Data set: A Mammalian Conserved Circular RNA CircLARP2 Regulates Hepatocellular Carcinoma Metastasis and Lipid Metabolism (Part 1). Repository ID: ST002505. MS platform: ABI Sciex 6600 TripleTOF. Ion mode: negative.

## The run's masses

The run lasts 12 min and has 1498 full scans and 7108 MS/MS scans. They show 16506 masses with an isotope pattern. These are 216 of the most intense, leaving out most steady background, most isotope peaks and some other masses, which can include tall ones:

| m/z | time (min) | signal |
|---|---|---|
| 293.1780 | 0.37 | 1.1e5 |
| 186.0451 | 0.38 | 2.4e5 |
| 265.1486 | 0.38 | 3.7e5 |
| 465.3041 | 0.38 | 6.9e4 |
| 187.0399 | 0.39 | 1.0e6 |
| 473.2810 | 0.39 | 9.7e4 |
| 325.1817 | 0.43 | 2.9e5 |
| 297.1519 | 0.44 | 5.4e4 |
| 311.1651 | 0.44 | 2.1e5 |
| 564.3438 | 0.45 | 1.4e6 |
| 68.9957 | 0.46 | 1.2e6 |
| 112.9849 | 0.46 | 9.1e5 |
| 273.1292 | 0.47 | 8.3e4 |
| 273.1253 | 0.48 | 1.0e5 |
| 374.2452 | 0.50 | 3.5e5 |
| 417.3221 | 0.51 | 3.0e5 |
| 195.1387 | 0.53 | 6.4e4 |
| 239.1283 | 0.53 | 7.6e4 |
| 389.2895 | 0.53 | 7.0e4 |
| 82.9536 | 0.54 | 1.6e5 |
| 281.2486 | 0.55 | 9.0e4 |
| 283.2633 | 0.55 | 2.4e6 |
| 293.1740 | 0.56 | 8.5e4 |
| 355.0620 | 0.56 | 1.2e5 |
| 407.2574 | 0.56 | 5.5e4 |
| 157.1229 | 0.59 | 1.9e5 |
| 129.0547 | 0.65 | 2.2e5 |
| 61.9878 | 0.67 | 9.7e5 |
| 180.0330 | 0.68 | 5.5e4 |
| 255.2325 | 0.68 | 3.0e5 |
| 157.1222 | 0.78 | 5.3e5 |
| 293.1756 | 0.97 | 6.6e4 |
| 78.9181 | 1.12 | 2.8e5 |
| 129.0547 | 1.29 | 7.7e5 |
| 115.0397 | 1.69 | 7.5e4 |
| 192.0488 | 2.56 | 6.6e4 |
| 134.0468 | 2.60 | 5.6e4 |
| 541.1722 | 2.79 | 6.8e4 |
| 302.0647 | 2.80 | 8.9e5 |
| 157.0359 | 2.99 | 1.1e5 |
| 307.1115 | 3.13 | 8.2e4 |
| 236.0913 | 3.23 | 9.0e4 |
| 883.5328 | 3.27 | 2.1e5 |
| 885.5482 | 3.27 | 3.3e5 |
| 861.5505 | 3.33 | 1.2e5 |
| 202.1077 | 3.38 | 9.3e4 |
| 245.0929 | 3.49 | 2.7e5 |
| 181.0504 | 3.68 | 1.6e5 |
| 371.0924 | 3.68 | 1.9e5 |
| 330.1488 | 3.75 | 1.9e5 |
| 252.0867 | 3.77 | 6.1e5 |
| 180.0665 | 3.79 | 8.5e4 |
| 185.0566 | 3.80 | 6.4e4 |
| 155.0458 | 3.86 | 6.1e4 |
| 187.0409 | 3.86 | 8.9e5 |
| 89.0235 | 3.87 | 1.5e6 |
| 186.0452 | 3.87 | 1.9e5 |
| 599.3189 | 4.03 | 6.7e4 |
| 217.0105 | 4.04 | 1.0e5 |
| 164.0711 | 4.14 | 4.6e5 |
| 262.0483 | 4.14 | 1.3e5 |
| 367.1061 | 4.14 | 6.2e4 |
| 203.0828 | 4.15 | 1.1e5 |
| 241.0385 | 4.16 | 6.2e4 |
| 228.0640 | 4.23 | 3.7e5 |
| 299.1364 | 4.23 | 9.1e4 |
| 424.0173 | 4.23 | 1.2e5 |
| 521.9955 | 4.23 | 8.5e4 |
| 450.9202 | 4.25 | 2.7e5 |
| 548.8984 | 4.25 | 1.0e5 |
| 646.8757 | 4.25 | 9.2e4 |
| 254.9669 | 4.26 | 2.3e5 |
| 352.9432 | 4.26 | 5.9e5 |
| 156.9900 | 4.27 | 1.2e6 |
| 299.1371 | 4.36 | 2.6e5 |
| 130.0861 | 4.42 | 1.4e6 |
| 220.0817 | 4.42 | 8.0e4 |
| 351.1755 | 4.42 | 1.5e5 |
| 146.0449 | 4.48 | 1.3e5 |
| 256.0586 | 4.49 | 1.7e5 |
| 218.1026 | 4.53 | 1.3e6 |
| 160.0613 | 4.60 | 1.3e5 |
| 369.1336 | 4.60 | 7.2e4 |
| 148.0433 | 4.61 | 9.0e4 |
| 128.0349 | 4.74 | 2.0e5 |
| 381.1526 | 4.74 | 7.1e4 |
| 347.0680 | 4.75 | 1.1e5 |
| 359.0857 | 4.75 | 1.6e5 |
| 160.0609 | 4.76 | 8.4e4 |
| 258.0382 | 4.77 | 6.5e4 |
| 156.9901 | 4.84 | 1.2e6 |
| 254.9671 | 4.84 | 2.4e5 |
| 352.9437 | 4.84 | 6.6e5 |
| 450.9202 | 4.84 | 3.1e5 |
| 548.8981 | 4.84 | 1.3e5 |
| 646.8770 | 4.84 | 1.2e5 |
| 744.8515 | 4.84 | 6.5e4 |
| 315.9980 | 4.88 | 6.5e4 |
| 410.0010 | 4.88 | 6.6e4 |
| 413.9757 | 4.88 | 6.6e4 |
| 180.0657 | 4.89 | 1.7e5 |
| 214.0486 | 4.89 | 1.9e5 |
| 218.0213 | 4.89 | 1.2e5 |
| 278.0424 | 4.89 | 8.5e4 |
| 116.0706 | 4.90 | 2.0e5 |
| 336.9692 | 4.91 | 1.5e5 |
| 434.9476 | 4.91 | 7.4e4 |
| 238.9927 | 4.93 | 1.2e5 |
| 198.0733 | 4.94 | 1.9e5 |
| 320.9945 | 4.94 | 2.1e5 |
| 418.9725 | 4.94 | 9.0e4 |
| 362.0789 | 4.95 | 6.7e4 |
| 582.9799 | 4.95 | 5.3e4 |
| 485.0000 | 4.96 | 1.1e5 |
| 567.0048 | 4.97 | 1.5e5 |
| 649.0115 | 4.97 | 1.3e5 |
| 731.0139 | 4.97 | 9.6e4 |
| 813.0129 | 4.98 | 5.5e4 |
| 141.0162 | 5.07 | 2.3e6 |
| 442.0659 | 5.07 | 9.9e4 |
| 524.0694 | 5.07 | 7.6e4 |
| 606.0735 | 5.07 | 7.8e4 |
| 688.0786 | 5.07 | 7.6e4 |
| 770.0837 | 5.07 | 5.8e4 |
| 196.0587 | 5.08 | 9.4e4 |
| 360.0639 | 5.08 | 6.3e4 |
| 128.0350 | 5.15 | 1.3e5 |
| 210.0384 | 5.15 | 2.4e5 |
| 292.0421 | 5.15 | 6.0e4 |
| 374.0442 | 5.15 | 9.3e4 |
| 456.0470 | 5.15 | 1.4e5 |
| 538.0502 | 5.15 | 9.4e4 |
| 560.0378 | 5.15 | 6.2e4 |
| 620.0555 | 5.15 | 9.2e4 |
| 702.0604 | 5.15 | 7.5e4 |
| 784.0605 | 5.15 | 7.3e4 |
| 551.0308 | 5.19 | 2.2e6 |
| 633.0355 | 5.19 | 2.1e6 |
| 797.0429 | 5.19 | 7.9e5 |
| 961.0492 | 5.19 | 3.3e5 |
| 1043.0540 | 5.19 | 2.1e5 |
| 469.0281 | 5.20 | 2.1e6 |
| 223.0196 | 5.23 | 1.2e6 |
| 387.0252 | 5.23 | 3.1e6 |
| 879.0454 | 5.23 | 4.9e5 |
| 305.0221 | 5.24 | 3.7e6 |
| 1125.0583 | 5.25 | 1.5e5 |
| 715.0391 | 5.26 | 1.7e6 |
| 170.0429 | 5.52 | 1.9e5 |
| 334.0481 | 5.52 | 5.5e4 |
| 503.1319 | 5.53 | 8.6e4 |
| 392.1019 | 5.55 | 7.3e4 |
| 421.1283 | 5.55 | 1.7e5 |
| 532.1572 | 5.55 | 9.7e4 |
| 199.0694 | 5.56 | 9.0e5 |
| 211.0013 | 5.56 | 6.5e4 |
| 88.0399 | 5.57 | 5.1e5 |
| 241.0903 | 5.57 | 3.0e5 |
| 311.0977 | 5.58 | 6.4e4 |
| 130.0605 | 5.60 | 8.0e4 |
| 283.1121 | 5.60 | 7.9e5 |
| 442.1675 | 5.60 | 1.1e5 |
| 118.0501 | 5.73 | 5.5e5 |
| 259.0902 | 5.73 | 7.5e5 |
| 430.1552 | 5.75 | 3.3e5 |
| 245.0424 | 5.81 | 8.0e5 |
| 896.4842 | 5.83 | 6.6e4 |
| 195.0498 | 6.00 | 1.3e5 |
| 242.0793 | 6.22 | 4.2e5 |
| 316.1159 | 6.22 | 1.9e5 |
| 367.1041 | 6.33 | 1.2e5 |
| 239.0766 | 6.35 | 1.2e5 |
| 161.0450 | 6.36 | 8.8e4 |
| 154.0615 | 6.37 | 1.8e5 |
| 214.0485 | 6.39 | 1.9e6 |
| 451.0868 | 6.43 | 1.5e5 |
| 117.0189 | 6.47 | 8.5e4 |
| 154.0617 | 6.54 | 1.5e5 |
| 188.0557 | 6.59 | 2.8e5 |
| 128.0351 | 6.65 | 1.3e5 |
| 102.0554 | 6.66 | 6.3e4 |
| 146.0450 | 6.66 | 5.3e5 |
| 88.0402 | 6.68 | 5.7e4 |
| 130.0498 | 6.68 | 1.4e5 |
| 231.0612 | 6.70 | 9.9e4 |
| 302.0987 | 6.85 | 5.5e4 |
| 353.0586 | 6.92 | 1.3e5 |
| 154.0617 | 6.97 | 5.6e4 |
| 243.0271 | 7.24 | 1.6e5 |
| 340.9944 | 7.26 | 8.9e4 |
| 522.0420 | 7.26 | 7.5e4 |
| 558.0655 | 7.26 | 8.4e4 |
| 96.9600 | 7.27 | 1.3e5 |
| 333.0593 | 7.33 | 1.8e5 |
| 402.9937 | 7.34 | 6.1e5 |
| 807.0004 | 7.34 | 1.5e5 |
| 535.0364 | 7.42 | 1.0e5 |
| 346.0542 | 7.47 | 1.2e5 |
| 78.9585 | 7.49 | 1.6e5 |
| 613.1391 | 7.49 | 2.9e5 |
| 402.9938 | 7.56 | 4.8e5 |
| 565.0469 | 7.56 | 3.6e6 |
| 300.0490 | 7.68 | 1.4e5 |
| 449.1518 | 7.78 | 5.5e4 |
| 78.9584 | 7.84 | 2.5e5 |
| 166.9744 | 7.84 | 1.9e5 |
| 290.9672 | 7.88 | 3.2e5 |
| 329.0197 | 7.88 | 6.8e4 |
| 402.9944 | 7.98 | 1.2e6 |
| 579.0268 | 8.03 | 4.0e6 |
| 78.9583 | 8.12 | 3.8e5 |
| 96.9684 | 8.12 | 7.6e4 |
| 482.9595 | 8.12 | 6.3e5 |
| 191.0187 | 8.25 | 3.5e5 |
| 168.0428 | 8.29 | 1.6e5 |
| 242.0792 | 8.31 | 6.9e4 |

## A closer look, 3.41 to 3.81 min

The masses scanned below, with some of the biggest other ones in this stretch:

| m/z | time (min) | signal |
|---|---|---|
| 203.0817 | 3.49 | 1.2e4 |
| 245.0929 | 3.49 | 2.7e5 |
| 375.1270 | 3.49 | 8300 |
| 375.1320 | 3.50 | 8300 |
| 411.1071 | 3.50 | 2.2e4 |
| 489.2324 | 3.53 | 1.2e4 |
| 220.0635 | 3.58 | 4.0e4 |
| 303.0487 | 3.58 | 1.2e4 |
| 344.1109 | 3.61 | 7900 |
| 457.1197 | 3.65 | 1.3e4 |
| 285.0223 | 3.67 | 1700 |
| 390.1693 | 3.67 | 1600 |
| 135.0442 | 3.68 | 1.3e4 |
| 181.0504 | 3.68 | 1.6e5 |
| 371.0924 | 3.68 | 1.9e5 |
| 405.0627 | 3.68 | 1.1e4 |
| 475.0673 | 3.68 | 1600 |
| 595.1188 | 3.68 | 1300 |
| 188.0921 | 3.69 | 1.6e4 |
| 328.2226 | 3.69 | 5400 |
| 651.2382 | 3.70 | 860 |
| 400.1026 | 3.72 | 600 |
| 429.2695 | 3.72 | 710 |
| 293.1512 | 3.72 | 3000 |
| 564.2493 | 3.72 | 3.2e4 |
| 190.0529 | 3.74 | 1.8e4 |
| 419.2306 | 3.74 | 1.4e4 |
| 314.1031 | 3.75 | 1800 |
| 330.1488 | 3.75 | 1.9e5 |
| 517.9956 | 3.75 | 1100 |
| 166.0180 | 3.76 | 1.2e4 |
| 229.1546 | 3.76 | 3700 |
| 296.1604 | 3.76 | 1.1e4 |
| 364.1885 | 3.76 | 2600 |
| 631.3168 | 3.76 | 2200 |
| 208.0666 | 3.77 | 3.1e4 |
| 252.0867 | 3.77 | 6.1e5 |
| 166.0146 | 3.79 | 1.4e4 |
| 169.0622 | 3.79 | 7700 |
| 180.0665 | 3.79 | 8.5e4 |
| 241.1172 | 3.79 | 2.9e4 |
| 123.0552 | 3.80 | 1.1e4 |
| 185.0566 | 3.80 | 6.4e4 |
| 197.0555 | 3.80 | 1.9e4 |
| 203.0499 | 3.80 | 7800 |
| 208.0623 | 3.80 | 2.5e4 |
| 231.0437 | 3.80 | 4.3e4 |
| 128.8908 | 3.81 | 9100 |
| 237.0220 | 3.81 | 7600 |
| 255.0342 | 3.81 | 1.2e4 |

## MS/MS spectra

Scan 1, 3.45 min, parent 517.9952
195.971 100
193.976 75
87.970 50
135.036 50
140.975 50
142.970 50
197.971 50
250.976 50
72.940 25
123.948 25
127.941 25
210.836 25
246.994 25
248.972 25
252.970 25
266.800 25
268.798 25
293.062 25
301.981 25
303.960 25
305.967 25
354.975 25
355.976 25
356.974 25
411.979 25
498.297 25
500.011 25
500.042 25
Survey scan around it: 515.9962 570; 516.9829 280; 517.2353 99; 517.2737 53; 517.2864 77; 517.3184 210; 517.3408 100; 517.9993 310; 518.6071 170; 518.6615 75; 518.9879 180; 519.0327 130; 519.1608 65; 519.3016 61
Reads as inorganic or metal-containing ion. Estimated probability 0.65. The spectrum may be mixed.

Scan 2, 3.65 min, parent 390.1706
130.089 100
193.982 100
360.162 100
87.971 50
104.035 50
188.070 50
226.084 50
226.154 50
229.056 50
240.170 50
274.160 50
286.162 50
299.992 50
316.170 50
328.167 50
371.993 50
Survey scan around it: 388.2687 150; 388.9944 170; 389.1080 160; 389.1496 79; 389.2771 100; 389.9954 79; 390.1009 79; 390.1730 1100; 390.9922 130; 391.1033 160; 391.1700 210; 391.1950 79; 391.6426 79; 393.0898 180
Tentative composition C16H28N3O6S-. This ion alone may not settle the call. Estimated probability 0.75.
Assigned peaks:
- 104.035: C3H6NO3-
- 188.070: C11H10NO2-
- 226.084: C9H12N3O4-
- 226.154: C11H20N3O2-
- 240.170: C12H22N3O2-
- 274.160: C12H24N3O2S-
- 316.170: C14H26N3O3S- loss of C2H2O3
- 360.162: C15H26N3O5S- loss of CH2O

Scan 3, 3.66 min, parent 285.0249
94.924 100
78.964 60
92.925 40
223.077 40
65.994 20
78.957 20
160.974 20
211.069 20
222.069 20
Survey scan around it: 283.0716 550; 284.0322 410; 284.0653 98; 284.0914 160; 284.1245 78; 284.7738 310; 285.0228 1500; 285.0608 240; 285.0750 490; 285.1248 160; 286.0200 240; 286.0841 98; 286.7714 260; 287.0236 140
Reads as inorganic or metal-containing ion. Estimated probability 0.65.

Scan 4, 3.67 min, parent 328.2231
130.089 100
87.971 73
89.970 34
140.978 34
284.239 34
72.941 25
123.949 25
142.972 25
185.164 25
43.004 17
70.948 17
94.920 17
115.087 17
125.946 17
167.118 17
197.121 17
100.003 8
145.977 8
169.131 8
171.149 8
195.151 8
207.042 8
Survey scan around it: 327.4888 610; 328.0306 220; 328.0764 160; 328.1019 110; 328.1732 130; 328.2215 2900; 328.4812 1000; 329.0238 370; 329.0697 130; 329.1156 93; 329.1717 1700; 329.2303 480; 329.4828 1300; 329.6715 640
Ion C16H30N3O4-, likely [M-H]- of C16H31N3O4; structure open. Much of the strong signal is not assigned to this ion.

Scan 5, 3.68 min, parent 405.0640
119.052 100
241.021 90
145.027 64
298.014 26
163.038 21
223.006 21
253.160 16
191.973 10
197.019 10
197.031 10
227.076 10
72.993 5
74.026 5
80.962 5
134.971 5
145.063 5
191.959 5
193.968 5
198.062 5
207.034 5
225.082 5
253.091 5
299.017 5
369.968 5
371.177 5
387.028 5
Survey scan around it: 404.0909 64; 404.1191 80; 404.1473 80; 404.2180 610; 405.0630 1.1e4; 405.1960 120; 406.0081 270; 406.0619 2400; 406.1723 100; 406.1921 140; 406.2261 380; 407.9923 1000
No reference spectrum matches. Formula: undetermined. Low-mass fragments fit 74.026 C2H4NO2-, 72.993 C2HO3-.

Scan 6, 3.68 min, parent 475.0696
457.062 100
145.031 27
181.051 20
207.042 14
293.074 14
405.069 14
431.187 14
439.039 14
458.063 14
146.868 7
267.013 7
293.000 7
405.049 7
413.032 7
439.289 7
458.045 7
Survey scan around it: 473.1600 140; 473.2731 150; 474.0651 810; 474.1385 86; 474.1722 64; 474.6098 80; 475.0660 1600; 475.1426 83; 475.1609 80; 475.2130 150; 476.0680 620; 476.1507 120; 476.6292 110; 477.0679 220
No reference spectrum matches. Ranked ion formulas (unconfirmed): C13H19N2O17-, score 0.50. If right, neutral C13H20N2O17, [M-H]-. Assuming C13H19N2O17-: assigned ions: 458.045 C13H16NO17-, 457.062 C13H17N2O16-, 413.032 C11H13N2O15-, 405.049 C11H17O16-, 267.013 C11H7O8-, 207.042 C9H7N2O4-, 181.051 C9H9O4-, 145.031 C9H5O2-.

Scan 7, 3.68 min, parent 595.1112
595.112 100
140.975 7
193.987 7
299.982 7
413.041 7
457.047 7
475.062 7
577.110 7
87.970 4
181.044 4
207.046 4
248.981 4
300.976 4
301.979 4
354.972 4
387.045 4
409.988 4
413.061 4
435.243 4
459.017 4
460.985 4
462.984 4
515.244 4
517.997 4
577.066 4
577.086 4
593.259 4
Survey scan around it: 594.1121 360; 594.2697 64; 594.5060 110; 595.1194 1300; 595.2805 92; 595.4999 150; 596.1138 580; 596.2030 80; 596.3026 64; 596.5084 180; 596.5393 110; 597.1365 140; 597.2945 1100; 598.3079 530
Tentative composition C29H23O14-. This ion alone may not settle the call.

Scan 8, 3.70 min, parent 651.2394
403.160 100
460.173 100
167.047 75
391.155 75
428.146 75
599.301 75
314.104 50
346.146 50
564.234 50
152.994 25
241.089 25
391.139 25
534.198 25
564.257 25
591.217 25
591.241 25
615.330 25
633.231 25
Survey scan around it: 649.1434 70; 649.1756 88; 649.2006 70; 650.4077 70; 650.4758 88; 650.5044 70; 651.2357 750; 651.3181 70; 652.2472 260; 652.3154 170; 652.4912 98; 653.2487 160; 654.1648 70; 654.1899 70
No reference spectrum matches. Formula: undetermined. Precursor loses H2O to 633.231, C2H4O2 to 591.217.

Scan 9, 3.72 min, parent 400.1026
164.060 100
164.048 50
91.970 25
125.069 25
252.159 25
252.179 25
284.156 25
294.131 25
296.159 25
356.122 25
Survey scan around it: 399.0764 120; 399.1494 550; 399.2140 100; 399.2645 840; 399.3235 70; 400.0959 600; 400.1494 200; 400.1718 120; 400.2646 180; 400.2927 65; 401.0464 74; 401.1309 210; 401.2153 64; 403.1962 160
Tentative composition C20H18NO8-. This scan alone may not settle the call. Much of the strong signal is not assigned to this ion.

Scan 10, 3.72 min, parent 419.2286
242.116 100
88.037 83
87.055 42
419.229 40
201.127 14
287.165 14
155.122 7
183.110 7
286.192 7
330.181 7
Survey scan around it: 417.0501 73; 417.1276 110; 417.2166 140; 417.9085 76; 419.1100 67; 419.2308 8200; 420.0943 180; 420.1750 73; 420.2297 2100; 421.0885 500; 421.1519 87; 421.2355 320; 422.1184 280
Ion C21H31N4O5-, likely [M-H]- of C21H32N4O5; structure open. Estimated probability 0.89. Class: Polypeptides. This scan alone may not settle the call.
Structure candidates for C21H32N4O5 [M-H]-, most likely first:
- CC(C)CC(NC(=O)C(Cc1ccccc1)NC(=O)C(C)N)C(=O)NC(C)C(=O)O (in silico), p=0.10
- CCC(C)C(NC(=O)C(Cc1ccccc1)NC(=O)C(C)N)C(=O)NC(C)C(=O)O (in silico), p=0.04
- something else, p=0.86
Assigned peaks:
- 87.055: C3H7N2O-
- 183.110: C4H15N4O4-
- 242.116: C10H16N3O4-
- 286.192: C17H24N3O-
- 287.165: C18H23O3-
- 330.181: C18H24N3O3- loss of C3H7NO2
- 419.229: C21H31N4O5- (precursor)

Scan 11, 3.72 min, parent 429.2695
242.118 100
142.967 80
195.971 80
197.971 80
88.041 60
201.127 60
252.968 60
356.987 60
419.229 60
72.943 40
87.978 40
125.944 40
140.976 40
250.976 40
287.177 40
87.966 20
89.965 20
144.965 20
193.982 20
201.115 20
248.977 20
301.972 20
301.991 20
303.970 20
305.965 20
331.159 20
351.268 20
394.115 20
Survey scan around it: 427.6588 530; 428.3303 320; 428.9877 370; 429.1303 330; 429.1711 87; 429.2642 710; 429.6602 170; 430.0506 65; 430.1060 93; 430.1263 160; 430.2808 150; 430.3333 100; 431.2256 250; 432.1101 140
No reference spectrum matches. Formula: undetermined. Low-mass fragments fit 88.041 C3H6NO2-.

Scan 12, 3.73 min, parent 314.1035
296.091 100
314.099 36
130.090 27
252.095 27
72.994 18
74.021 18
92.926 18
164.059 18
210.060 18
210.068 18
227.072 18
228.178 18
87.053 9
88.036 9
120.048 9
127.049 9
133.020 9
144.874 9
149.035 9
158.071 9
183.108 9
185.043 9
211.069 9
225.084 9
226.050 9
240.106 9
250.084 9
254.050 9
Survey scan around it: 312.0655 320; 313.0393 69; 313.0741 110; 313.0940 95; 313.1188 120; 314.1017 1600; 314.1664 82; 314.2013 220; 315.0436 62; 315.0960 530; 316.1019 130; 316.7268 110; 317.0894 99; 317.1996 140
Tentative composition C17H16NO5-. Estimated probability 0.76.
Assigned peaks:
- 72.994: C2HO3-
- 226.050: C13H8NO3- loss of C4H8O2
- 227.072: C14H11O3- loss of C3H5NO2
- 296.091: C17H14NO4- loss of H2O

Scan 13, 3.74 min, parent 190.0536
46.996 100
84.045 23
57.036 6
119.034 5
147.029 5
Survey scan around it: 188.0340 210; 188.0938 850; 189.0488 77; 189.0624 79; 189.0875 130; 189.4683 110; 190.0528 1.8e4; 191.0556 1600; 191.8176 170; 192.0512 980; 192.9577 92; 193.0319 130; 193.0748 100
Tentatively N-acetyl-dl-methionine, CSCCC(NC(C)=O)C(=O)O (C7H13NO3S, [M-H]-). Estimated probability 0.68. Class: Carboxylic acids and derivatives.
Structure candidates for C7H13NO3S [M-H]-, most likely first:
- N-acetyl-dl-methionine, CSCCC(NC(C)=O)C(=O)O, p=0.68
- something else, p=0.32
Assigned peaks:
- 46.996: CH3S-
- 57.036: C3H5O-
- 84.045: C4H6NO-

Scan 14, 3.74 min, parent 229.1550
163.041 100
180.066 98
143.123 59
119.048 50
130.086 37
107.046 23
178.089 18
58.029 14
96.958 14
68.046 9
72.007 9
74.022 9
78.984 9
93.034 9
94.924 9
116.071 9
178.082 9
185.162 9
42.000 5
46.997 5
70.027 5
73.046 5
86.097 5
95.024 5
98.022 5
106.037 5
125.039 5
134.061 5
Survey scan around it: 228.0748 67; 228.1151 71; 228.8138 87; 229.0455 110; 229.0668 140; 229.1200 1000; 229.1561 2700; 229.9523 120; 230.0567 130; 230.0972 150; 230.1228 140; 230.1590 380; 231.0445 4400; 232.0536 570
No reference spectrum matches. Formula: undetermined. Low-mass fragments fit 116.071 C5H10NO2-, 58.029 C2H4NO-.

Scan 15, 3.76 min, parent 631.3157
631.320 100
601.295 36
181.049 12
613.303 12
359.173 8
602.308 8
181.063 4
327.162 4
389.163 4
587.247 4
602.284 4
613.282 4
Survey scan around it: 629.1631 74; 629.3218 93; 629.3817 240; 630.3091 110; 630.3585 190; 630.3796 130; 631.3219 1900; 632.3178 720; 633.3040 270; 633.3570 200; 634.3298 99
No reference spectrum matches. Ranked ion formulas (unconfirmed): C35H43N4O7-, score 0.10. Precursor loses H2O to 613.303.

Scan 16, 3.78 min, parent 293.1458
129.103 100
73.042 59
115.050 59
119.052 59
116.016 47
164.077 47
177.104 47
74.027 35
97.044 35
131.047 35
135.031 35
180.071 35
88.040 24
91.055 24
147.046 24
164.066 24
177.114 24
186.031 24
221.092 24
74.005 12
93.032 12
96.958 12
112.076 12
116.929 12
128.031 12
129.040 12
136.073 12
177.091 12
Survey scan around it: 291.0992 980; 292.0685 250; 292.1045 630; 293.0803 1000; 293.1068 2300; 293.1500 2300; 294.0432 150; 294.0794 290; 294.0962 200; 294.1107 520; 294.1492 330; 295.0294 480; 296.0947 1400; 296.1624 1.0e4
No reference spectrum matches. Formula: undetermined. Low-mass fragments fit 91.055 C7H7-, 88.040 C3H6NO2-.

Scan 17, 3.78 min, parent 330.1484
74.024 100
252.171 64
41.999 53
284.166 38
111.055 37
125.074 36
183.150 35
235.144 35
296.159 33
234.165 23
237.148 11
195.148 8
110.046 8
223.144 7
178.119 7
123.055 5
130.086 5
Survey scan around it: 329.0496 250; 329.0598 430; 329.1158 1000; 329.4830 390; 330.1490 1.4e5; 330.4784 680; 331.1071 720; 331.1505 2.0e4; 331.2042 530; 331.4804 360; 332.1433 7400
Ion C14H24N3O4S-, likely [M-H]- of C14H25N3O4S; structure open. Estimated probability 0.77.
Assigned peaks:
- 41.999: CNO-
- 74.024: C2H4NO2-
- 110.046: C2H8NO4-
- 111.055: C5H7N2O-
- 178.119: C6H16N3O3-
- 183.150: C10H19N2O-
- 223.144: C12H19N2O2-
- 235.144: C13H19N2O2- loss of CH5NO2S
- 252.171: C13H22N3O2- loss of CH2O2S
- 296.159: C14H22N3O4- loss of H2S

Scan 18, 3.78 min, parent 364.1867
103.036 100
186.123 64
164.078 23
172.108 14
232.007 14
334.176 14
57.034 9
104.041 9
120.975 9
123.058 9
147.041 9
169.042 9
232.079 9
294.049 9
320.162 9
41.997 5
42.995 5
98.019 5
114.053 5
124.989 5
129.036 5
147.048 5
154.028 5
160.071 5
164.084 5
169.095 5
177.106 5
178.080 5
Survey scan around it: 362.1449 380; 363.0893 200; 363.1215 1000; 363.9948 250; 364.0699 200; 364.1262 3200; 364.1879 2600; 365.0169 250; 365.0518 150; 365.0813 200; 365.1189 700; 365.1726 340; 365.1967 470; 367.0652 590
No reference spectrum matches. Formula: undetermined. Low-mass fragments fit 57.034 C3H5O-. The spectrum may be mixed.

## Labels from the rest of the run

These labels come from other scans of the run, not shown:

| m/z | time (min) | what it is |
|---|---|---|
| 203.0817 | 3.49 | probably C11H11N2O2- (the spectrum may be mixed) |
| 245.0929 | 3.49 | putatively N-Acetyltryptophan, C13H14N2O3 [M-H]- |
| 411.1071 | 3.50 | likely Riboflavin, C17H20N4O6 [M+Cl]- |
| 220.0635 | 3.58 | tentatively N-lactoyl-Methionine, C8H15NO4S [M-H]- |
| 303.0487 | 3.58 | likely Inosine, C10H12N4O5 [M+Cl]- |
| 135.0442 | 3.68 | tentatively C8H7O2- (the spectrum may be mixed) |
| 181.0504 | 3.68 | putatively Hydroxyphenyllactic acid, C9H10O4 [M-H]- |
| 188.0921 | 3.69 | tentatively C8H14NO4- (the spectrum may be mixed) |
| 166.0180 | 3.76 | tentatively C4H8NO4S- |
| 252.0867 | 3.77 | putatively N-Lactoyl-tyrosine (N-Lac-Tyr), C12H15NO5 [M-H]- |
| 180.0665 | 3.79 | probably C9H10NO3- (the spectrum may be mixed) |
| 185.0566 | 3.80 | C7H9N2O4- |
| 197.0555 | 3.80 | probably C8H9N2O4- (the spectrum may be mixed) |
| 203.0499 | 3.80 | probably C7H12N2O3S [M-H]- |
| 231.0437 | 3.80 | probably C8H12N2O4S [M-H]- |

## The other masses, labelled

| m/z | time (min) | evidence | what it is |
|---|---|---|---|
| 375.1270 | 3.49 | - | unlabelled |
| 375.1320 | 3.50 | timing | probably [M-H]- of the molecule that gives 411.1071 (likely Riboflavin) |
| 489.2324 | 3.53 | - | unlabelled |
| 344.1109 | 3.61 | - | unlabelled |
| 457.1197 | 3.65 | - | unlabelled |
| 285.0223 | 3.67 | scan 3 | probably an inorganic or metal-containing ion |
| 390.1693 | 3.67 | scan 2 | tentatively C16H28N3O6S- |
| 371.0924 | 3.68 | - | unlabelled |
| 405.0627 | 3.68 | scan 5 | unlabelled |
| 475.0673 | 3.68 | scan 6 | unlabelled |
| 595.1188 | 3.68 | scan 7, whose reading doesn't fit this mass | unlabelled |
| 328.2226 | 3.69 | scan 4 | probably C16H31N3O4 [M-H]- (the spectrum may be mixed) |
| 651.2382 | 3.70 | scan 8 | unlabelled |
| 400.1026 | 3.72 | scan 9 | tentatively C20H18NO8- (the spectrum may be mixed) |
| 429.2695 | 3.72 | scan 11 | unlabelled |
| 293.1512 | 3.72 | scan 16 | unlabelled |
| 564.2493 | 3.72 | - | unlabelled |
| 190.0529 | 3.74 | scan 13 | tentatively N-acetyl-dl-methionine, C7H13NO3S [M-H]- |
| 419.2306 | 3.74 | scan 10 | probably C21H32N4O5 [M-H]- |
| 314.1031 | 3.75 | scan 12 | tentatively C17H16NO5- |
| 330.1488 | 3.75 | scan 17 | probably C14H25N3O4S [M-H]- |
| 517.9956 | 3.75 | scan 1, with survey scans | probably an isotope peak of 515.9962 |
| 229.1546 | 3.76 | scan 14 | unlabelled |
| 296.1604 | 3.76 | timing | probably an in-source fragment of the molecule that gives 330.1488 (C14H25N3O4S) |
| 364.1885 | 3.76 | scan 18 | unlabelled |
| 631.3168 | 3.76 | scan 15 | unlabelled |
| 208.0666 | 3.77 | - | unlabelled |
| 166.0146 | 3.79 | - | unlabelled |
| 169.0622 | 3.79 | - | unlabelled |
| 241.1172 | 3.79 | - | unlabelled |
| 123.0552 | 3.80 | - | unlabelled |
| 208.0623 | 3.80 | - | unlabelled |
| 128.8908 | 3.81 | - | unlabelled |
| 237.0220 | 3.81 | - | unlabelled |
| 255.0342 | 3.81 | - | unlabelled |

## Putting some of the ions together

- At 3.50 min, 2 masses probably come from one molecule, likely Riboflavin (C17H20N4O6): 411.1071 [M+Cl]- and 375.1320 [M-H]-.
- At 3.75 min, 2 masses probably come from one molecule, C14H25N3O4S: 330.1488 [M-H]- and 296.1604 fragment.